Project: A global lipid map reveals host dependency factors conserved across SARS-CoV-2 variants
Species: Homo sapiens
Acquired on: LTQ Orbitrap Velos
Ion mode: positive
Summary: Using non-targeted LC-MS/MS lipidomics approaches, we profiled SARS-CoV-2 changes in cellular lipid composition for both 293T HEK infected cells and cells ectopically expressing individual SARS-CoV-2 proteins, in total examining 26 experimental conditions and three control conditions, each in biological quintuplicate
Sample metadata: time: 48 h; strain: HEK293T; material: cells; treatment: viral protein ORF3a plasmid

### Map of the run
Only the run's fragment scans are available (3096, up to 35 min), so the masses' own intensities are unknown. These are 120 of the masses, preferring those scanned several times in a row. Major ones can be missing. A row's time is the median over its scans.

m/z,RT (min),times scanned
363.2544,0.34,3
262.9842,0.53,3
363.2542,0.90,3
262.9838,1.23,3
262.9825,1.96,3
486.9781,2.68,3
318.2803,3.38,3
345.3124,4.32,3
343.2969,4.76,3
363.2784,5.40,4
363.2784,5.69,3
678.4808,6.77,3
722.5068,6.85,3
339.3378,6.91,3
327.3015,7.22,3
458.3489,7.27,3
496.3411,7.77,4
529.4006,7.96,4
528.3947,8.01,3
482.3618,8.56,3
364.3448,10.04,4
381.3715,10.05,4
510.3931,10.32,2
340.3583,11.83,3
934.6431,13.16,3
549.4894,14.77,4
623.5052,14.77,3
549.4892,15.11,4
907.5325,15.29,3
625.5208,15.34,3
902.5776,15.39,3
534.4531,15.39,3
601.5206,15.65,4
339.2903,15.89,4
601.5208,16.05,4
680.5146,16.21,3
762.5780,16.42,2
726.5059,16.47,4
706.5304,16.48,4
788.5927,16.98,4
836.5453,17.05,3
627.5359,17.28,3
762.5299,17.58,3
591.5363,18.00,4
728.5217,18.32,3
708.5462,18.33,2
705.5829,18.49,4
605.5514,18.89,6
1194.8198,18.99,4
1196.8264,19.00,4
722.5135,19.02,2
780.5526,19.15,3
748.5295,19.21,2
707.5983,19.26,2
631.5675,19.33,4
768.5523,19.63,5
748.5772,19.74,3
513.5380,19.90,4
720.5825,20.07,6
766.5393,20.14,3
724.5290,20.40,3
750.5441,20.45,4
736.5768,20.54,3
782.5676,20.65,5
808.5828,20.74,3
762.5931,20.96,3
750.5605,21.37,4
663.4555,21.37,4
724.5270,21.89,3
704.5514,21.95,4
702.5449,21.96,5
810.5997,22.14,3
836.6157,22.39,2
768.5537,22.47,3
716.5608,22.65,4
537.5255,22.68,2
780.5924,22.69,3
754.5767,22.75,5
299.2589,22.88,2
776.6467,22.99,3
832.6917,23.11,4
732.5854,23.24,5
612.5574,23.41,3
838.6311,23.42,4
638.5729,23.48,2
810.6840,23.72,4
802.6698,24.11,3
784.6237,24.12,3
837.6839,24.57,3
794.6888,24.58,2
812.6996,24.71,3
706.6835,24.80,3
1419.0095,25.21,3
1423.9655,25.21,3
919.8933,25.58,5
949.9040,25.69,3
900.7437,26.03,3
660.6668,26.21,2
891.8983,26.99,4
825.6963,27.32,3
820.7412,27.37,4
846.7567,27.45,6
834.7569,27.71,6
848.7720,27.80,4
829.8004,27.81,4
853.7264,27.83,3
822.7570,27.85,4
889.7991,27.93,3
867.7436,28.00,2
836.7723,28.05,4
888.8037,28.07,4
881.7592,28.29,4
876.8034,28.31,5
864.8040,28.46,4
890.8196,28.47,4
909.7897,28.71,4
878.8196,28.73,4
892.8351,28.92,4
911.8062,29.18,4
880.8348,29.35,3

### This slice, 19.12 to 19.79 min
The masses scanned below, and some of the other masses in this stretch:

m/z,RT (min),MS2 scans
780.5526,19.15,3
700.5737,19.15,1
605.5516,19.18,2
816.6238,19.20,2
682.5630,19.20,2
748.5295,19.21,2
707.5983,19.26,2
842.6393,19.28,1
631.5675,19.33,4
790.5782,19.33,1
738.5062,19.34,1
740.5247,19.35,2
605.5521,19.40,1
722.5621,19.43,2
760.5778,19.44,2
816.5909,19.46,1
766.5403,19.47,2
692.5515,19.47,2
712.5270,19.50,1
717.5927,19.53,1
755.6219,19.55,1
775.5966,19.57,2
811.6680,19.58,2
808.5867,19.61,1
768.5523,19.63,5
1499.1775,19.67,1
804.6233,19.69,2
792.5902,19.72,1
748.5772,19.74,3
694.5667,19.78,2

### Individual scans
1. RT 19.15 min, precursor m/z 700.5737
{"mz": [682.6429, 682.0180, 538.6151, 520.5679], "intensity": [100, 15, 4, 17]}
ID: Tentative composition C40H78NO8+. Some main peaks are unassigned, so the spectrum may be mixed.

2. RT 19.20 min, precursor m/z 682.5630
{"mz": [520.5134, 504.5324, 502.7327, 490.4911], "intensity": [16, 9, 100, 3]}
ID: Likely inorganic or metal-containing ion. This scan alone may not settle the call. (p = 0.78)

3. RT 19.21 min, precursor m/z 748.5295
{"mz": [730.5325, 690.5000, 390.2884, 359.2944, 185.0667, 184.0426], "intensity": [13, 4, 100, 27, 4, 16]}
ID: Tentative composition C43H75NO7P+. This scan alone may not settle the call.

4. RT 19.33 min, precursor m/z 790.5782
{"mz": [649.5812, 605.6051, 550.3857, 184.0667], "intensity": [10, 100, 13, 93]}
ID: Tentative composition C46H81NO7P+.

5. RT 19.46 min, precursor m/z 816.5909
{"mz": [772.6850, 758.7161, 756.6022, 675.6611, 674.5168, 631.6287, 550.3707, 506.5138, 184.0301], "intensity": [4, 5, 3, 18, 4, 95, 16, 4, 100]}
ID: Tentative composition C48H83NO7P+. This scan alone may not settle the call.

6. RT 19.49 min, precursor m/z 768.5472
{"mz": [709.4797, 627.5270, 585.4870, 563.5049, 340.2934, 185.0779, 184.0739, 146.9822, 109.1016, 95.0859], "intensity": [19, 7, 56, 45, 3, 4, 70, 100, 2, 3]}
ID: Tentative composition C43H77NO8P+. What was isolated is the M+2 isotope of that ion.

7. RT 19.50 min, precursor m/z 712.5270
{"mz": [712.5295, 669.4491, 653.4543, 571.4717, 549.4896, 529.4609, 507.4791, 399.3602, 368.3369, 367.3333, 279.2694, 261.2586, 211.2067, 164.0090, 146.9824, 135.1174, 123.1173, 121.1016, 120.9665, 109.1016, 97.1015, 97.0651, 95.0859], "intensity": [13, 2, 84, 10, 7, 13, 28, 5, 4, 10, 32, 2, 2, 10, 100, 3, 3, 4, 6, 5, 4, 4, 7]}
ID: Probably PC O-30:1, C38H76NO7P, as [M+Na]+. (p = 0.87).
Fragment ions: 95.0859 = C7H11+; 97.0651 = C6H9O+; 97.1015 = C7H13+; 109.1016 = C8H13+; 121.1016 = C9H13+; 146.9824 = C2H5NaO4P+; 164.0090 = C2H8NNaO4P+; 279.2694 = C19H35O+; 399.3602 = C26H48NaO+; 507.4791 = C33H63O3+; 529.4609 = C33H62NaO3+; 549.4896 = C35H65O4+; 653.4543 = C35H67NaO7P+ loss of C3H9N; 712.5295 = C38H76NNaO7P+ (precursor)

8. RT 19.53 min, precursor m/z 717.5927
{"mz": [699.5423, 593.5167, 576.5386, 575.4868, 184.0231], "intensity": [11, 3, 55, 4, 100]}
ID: Tentative composition C40H82N2O6P+. This scan alone may not settle the call.

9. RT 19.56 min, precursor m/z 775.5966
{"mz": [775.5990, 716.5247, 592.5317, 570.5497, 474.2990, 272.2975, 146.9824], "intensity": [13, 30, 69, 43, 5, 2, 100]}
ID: Tentative composition C42H84N2O8P+. (p = 0.89). Class: Glycerophospholipids. This scan alone may not settle the call.
Fragment ions: 474.2990 = C24H45NO6P+; 592.5317 = C37H70NO4+; 716.5247 = C39H75NO8P+ loss of C3H9N; 775.5990 = C42H84N2O8P+ (precursor)

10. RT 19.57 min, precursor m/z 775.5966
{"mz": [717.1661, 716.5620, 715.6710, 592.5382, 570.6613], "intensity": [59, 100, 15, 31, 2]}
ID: Tentative composition C42H84N2O8P+. This scan alone may not settle the call.

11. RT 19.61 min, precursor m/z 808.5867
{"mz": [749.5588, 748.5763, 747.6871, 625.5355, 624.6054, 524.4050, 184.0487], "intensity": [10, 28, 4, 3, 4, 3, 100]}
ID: Tentative composition C46H83NO8P+. This scan alone may not settle the call.

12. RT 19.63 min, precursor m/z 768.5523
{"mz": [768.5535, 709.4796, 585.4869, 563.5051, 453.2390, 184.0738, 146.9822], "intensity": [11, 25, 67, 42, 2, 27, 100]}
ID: Ion C41H80NNaO8P+, likely [M+Na]+ of C41H80NO8P; structure open. (p = 0.74). Class: Glycerophospholipids.
Fragment ions: 146.9822 = C2H5NaO4P+; 563.5051 = C36H67O4+; 585.4869 = C36H66NaO4+; 709.4796 = C38H71NaO8P+ loss of C3H9N; 768.5535 = C41H80NNaO8P+ (precursor)

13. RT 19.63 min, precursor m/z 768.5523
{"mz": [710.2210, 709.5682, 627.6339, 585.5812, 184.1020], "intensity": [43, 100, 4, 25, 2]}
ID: Tentative composition C41H80NNaO8P+. This scan alone may not settle the call.

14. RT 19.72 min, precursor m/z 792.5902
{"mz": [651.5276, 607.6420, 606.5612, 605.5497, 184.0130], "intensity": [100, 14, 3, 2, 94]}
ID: Tentative composition C46H83NO7P+. This scan alone may not settle the call. (p = 0.70)

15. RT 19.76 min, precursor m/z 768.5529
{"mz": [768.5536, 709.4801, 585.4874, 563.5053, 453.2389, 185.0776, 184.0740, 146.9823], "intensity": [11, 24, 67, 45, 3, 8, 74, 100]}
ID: Ion C41H80NNaO8P+, likely [M+Na]+ of C41H80NO8P; structure open. (p = 0.74). Class: Glycerophospholipids.
Fragment ions: 146.9823 = C2H5NaO4P+; 563.5053 = C36H67O4+; 585.4874 = C36H66NaO4+; 709.4801 = C38H71NaO8P+ loss of C3H9N; 768.5536 = C41H80NNaO8P+ (precursor)

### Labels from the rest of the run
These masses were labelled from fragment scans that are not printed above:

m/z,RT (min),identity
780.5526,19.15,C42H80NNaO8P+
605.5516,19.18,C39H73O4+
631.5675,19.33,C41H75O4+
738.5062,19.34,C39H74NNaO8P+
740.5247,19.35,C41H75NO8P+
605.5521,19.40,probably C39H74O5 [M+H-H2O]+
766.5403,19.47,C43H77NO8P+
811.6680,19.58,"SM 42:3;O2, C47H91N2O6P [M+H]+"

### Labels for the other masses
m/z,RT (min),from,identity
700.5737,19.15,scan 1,tentatively C40H78NO8+ (the spectrum may be mixed)
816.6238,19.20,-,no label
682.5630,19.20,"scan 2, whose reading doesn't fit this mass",no label
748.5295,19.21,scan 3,tentatively C43H75NO7P+
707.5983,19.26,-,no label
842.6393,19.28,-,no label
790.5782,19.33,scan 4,tentatively C46H81NO7P+
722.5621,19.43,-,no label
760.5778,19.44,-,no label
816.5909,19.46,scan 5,tentatively C48H83NO7P+
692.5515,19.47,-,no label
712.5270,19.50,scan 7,"likely PC O-30:1, C38H76NO7P [M+Na]+"
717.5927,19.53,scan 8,tentatively C40H82N2O6P+
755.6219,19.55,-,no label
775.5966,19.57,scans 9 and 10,tentatively C42H84N2O8P+
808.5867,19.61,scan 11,tentatively C46H83NO8P+
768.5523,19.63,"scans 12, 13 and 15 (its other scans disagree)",probably C41H80NO8P [M+Na]+
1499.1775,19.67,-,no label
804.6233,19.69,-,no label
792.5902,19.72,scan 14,tentatively C46H83NO7P+
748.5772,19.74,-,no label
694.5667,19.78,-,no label